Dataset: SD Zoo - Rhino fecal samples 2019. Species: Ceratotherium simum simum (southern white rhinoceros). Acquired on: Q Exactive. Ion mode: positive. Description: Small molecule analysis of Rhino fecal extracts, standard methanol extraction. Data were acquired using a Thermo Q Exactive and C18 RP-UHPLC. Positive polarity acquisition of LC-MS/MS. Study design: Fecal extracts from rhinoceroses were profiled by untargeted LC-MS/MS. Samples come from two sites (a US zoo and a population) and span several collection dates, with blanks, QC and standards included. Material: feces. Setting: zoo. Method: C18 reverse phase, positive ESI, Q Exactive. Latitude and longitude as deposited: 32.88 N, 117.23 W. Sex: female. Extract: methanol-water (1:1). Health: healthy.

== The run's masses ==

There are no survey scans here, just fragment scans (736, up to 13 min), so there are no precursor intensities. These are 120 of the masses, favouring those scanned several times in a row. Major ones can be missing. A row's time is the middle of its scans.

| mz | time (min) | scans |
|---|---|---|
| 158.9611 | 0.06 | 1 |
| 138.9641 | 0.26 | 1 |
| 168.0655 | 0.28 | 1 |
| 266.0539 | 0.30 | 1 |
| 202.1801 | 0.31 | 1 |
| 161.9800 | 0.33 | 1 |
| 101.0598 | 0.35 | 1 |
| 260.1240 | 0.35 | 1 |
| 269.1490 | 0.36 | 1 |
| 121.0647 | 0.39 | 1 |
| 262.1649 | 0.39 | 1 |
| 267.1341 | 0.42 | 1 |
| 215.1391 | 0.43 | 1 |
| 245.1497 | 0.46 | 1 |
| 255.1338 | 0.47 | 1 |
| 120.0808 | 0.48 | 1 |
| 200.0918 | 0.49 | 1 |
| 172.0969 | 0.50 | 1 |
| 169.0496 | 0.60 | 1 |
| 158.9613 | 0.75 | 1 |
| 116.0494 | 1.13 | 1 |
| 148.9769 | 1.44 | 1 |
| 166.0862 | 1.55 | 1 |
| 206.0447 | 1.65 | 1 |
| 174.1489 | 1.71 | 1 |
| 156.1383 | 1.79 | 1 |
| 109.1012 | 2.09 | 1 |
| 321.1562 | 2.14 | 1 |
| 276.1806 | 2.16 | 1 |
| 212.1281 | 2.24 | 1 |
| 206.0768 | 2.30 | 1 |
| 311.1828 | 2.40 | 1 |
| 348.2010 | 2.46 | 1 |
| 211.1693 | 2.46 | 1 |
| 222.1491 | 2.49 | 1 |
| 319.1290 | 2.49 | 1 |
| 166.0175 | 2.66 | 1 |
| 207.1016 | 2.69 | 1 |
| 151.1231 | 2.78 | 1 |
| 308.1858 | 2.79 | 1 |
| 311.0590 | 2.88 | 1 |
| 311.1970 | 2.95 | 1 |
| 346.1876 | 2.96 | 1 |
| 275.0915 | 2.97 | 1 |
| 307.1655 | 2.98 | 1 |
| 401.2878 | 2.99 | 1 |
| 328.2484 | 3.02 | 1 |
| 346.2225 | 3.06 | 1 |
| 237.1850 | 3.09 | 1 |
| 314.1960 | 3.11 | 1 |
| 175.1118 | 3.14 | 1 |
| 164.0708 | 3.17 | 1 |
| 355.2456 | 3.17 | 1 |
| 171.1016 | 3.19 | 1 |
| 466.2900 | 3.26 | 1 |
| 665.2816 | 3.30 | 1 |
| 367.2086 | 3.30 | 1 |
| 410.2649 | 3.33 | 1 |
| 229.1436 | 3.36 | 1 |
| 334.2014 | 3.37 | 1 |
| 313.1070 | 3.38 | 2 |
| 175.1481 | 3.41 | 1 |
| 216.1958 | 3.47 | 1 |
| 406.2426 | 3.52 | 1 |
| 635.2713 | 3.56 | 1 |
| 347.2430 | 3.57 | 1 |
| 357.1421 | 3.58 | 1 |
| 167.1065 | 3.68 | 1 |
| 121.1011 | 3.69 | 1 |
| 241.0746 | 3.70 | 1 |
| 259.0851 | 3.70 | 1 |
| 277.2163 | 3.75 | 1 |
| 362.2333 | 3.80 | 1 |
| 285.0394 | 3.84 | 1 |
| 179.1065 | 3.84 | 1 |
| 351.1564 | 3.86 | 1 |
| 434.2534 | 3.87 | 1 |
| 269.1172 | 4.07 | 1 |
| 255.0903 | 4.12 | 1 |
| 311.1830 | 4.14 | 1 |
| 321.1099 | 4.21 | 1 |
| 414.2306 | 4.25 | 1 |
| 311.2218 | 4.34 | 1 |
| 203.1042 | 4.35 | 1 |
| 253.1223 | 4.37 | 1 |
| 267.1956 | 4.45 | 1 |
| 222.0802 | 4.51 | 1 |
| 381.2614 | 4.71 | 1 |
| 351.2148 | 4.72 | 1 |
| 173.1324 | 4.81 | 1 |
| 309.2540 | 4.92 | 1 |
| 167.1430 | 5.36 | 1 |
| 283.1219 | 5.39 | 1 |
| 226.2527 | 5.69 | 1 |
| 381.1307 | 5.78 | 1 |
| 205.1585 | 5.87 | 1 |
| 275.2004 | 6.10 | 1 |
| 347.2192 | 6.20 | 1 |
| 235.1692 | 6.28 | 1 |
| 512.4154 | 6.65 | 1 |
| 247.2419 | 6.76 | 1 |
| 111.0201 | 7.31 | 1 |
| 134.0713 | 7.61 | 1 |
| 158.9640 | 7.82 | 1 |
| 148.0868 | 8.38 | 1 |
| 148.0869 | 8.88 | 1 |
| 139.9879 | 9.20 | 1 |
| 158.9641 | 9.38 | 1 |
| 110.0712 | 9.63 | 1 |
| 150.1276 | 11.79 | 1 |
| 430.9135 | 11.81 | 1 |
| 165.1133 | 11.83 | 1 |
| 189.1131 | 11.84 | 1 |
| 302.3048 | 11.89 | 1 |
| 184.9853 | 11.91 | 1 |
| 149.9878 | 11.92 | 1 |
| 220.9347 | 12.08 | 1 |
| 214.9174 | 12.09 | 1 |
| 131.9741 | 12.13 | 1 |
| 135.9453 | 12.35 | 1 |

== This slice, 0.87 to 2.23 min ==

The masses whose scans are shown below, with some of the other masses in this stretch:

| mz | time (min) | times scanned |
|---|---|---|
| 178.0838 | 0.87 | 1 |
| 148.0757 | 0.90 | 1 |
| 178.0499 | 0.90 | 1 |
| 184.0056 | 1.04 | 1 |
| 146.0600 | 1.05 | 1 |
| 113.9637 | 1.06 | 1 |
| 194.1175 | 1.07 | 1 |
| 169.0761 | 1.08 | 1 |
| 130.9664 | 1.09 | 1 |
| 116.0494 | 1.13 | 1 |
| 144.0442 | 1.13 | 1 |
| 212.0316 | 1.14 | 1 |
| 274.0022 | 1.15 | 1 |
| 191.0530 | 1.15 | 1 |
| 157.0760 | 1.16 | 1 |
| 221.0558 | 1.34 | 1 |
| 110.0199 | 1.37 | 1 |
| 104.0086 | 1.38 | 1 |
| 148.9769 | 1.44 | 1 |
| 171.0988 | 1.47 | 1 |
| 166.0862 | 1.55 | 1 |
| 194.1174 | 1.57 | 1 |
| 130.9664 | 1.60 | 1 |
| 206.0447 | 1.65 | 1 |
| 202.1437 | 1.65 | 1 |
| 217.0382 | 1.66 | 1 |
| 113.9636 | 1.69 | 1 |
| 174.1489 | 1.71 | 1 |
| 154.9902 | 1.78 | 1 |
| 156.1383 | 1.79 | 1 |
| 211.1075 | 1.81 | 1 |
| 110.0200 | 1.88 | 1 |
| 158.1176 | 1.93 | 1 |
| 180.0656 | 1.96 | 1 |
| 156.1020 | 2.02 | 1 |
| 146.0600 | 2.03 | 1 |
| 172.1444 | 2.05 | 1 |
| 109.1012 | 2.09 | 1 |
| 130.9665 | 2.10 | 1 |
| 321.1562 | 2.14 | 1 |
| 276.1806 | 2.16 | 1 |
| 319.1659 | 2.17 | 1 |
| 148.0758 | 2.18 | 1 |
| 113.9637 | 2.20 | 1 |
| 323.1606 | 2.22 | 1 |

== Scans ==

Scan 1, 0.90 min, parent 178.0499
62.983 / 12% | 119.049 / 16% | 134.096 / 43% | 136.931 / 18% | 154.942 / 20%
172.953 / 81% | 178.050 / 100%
Best ion formula, uncertain: C9H8NO3+. May be an in-source fragment.

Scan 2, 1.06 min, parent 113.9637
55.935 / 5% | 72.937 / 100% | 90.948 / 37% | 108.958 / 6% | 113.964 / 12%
Reads as inorganic or metal-containing ion.

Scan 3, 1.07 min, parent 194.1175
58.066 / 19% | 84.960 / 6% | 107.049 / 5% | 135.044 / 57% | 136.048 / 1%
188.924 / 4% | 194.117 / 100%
[M]+ of C11H16NO2; best candidate, uncertain: (4-carboxyphenyl)methyl-trimethylazanium, C[N+](C)(C)Cc1ccc(C(=O)O)cc1.
Assigned peaks: 194.117: C11H16NO2+ (precursor); 135.044: C8H7O2+; 107.049: C7H7O+; 58.066: C3H8N+
Possible structures for C11H16NO2 [M]+ (probability): (4-carboxyphenyl)methyl-trimethylazanium, C[N+](C)(C)Cc1ccc(C(=O)O)cc1 57%; (3-carboxyphenyl)methyl-trimethylazanium, C[N+](C)(C)Cc1cccc(C(=O)O)c1 6%; none of these 37%

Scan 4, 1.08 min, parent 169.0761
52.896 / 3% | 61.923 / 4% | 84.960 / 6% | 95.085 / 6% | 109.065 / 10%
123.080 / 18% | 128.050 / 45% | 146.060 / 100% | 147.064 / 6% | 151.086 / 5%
Likely calcium adduct ion: CaC5H13N4+.

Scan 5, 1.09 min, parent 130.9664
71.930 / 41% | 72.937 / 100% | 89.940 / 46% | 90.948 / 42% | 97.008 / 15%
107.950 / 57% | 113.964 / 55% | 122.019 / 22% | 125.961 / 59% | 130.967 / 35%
Reads as inorganic or metal-containing ion.

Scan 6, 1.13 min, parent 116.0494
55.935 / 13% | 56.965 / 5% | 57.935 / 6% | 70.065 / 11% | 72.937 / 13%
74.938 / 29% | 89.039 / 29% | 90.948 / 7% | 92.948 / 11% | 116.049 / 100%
Best ion formula, uncertain: C8H6N+. May be an in-source fragment.

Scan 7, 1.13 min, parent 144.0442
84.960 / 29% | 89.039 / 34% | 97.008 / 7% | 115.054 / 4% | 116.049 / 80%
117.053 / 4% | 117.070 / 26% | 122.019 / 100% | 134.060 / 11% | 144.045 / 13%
The ion is C9H6NO+.

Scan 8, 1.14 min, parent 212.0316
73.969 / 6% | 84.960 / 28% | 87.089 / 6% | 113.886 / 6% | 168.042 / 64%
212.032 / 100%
Best ion formula, uncertain: C10H7NNaO3+.
Assigned peaks: 212.032: C10H7NNaO3+ (precursor); 168.042: C9H7NNaO+
Possible structures for C10H7NO3 [M+Na]+ (probability): Kynurenic acid, O=C(O)c1cc(=O)c2ccccc2[nH]1 41%; none of these 59%

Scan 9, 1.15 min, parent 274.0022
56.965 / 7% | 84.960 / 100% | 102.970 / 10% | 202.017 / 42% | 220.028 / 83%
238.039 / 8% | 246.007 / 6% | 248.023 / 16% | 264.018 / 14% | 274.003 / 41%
Likely calcium adduct ion: CaC11H8NO5+.

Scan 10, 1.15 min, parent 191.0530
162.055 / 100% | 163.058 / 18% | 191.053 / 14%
[M+H]+ of C10H7NO3, probably Kynurenic acid, O=C(O)c1cc(=O)c2ccccc2[nH]1. The selected precursor is its M+1 isotope peak.

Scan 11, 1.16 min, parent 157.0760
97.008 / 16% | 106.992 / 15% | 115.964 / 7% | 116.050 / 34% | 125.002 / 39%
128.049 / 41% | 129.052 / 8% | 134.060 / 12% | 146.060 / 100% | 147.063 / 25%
Fragments with one fitting formula: 128.049 C9H6N+, 116.050 C8H6N+.

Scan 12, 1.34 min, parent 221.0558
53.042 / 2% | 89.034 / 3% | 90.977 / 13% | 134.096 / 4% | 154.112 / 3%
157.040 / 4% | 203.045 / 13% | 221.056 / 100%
Best ion formula, uncertain: C10H9N2O4+. This scan alone may not settle the call.

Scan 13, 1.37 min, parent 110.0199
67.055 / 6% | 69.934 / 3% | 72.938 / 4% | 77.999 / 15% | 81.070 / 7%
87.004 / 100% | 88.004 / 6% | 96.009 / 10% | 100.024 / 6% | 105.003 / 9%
Reads as inorganic or metal-containing ion. This scan alone may not settle the call.

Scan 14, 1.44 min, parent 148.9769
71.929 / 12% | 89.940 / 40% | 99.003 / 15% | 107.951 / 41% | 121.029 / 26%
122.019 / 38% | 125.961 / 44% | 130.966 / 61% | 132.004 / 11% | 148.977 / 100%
Likely iron adduct ion: FeC2H7NO3+.

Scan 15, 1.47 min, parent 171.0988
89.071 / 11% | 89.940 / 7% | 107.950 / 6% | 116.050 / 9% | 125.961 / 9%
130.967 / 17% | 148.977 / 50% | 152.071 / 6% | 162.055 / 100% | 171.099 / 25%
Not annotated.

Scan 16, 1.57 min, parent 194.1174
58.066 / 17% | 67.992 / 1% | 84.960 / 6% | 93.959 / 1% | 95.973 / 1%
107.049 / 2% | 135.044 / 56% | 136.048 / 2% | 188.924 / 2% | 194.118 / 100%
[M]+ of C11H16NO2; best candidate, uncertain: (4-carboxyphenyl)methyl-trimethylazanium, C[N+](C)(C)Cc1ccc(C(=O)O)cc1.
Assigned peaks: 194.118: C11H16NO2+ (precursor); 135.044: C8H7O2+; 107.049: C7H7O+; 58.066: C3H8N+
Possible structures for C11H16NO2 [M]+ (probability): (4-carboxyphenyl)methyl-trimethylazanium, C[N+](C)(C)Cc1ccc(C(=O)O)cc1 57%; (3-carboxyphenyl)methyl-trimethylazanium, C[N+](C)(C)Cc1cccc(C(=O)O)c1 6%; none of these 37%

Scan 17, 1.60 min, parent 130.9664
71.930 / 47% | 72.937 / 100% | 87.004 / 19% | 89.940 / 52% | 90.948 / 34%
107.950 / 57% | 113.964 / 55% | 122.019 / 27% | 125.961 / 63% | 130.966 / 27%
Reads as inorganic or metal-containing ion.

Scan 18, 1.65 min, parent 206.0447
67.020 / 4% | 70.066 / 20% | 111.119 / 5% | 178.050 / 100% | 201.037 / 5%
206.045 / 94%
C10H8NO4+; most likely C10H7NO4 as [M+H]+. No structure assigned.
Assigned peaks: 206.045: C10H8NO4+ (precursor); 178.050: C9H8NO3+
Possible structures for C10H7NO4 [M+H]+ (probability): xanthurenic acid, O=C(O)c1cc(O)c2cccc(O)c2n1 41%; 8,9-dihydro-7H-furo[3,4-g]indolizine-1,3,5-trione, O=C1OC(=O)c2c1cc(=O)n1c2CCC1 5%; none of these 54%

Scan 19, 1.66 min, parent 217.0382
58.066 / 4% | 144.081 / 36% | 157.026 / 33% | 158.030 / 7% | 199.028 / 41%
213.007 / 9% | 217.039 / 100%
Losses from the precursor: H2O to 199.028. Fragments with one fitting formula: 58.066 C3H8N+.

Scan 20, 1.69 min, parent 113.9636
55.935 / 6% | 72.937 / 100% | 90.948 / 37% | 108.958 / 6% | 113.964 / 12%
Reads as inorganic or metal-containing ion.

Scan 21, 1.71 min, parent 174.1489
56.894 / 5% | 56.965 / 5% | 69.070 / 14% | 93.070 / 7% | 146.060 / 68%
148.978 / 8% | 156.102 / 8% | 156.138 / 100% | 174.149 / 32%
C9H20NO2+; most likely C9H19NO2 as [M+H]+. No structure assigned. This scan alone may not settle the call.
Assigned peaks: 174.149: C9H20NO2+ (precursor); 156.138: C9H18NO+; 93.070: C7H9+; 69.070: C5H9+

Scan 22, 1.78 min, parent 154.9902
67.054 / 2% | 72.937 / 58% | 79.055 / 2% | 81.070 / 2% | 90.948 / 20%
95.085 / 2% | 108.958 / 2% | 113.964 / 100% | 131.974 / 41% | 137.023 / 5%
Reads as inorganic or metal-containing ion.

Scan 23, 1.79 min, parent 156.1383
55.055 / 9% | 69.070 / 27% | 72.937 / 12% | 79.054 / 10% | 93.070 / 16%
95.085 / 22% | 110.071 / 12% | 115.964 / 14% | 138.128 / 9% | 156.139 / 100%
The ion is C9H18NO+.
Assigned peaks: 156.139: C9H18NO+ (precursor); 138.128: C9H16N+; 95.085: C7H11+; 93.070: C7H9+; 79.054: C6H7+; 69.070: C5H9+; 55.055: C4H7+
Possible structures for C9H19NO2 [M+H-H2O]+ (probability): 9-aminononanoic acid, NCCCCCCCCC(=O)O 39%; none of these 61%

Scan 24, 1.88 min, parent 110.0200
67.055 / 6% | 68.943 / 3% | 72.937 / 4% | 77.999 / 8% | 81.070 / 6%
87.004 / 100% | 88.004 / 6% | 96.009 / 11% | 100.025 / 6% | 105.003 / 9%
Reads as inorganic or metal-containing ion. This scan alone may not settle the call.

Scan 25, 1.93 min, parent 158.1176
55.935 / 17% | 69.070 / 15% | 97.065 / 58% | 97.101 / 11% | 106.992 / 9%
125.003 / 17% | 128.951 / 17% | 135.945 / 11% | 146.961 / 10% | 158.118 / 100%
The ion is C8H16NO2+. This scan alone may not settle the call.

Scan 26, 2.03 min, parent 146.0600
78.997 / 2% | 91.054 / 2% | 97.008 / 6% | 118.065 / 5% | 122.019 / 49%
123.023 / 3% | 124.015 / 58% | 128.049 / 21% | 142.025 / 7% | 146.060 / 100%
The ion is C9H8NO+.

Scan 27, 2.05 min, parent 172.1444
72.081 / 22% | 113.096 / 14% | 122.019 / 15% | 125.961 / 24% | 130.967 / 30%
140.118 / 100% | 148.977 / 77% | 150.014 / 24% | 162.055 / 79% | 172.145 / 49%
Best ion formula, uncertain: C8H18N3O+. Some main peaks are unassigned, so the spectrum may be mixed.

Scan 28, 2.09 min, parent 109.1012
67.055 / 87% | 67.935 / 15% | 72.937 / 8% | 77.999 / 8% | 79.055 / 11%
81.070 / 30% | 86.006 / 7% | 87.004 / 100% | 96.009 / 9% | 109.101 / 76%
The ion is C8H13+.
Assigned peaks: 109.101: C8H13+ (precursor); 81.070: C6H9+; 79.055: C6H7+; 67.055: C5H7+

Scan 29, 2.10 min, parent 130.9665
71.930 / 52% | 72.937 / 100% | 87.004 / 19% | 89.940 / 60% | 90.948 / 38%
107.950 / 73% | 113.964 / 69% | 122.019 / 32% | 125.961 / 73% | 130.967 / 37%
Likely iron adduct ion: FeC2H5NO2+.

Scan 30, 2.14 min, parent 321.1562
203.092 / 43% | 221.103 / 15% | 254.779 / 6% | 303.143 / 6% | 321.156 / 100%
C15H21N4O4+; most likely C15H20N4O4 as [M+H]+. No structure assigned.
Assigned peaks: 321.156: C15H21N4O4+ (precursor); 221.103: C10H13N4O2+; 203.092: C10H11N4O+

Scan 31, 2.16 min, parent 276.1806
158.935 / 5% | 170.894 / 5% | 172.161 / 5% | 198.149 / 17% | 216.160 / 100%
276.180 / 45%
C13H26NO5+; most likely C13H25NO5 as [M+H]+. No structure assigned.
Assigned peaks: 276.180: C13H26NO5+ (precursor); 216.160: C11H22NO3+; 198.149: C11H20NO2+

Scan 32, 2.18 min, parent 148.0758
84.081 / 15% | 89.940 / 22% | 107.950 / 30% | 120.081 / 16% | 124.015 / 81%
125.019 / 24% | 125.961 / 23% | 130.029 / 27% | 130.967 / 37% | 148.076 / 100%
C9H10NO+; most likely C9H9NO as [M+H]+. No structure assigned. Some main peaks are unassigned, so the spectrum may be mixed.

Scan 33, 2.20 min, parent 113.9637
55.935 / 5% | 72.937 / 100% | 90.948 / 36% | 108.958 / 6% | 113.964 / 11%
Reads as inorganic or metal-containing ion.

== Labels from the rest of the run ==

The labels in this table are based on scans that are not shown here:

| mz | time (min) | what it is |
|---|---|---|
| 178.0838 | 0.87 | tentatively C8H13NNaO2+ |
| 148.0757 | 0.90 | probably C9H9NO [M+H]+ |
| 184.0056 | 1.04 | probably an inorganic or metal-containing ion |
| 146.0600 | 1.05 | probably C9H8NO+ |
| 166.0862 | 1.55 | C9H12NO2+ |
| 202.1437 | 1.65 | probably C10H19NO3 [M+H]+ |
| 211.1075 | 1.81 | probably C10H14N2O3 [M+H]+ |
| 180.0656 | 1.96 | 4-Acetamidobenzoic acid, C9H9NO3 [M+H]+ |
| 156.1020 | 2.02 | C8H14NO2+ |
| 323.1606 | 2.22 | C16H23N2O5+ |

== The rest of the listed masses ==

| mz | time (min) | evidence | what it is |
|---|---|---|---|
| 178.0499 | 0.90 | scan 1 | tentatively C9H8NO3+ |
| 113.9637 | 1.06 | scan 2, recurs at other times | probably an inorganic or metal-containing ion (perhaps background, or a peak's tail) |
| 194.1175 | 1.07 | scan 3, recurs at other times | tentatively (4-carboxyphenyl)methyl-trimethylazanium, C11H16NO2 [M]+, usually a lab contaminant (perhaps background, or a peak's tail) |
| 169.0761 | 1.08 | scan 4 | probably a calcium adduct ion |
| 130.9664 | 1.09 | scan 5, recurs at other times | probably an inorganic or metal-containing ion (perhaps background, or a peak's tail) |
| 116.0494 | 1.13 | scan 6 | tentatively C8H6N+ |
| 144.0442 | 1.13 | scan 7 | probably C9H6NO+ |
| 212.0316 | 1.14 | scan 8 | tentatively C10H7NNaO3+ |
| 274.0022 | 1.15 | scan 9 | probably a calcium adduct ion |
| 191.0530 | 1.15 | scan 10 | perhaps an isotope peak of C10H8NO3+ |
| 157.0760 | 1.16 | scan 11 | not assigned |
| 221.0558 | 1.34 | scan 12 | tentatively C10H9N2O4+ |
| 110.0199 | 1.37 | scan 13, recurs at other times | probably an inorganic or metal-containing ion (perhaps background, or a peak's tail) |
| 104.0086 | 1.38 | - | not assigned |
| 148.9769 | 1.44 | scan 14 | probably an iron adduct ion |
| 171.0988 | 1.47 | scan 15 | not assigned |
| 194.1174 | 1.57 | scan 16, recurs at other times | tentatively (4-carboxyphenyl)methyl-trimethylazanium, C11H16NO2 [M]+, usually a lab contaminant (perhaps background, or a peak's tail) |
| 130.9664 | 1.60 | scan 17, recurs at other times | probably an inorganic or metal-containing ion (perhaps background, or a peak's tail) |
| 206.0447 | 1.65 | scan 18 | probably C10H7NO4 [M+H]+ |
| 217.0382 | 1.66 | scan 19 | not assigned |
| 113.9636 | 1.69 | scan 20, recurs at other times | probably an inorganic or metal-containing ion (perhaps background, or a peak's tail) |
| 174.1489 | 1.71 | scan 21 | probably C9H19NO2 [M+H]+ |
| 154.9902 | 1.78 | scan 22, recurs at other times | probably an inorganic or metal-containing ion (perhaps background, or a peak's tail) |
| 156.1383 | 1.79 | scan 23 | C9H18NO+ |
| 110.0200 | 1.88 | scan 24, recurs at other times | probably an inorganic or metal-containing ion (perhaps background, or a peak's tail) |
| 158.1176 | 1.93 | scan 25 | probably C8H16NO2+ |
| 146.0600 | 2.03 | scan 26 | probably C9H8NO+ |
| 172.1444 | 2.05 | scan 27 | tentatively C8H18N3O+ (the spectrum may be mixed) |
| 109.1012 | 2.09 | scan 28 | C8H13+ |
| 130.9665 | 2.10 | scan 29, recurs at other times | probably an iron adduct ion (perhaps background, or a peak's tail) |
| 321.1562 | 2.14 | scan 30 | probably C15H20N4O4 [M+H]+ |
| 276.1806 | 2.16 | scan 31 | probably C13H25NO5 [M+H]+ |
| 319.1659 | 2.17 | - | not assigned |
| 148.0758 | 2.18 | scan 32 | probably C9H9NO [M+H]+ (the spectrum may be mixed) |
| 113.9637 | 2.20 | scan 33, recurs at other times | probably an inorganic or metal-containing ion (perhaps background, or a peak's tail) |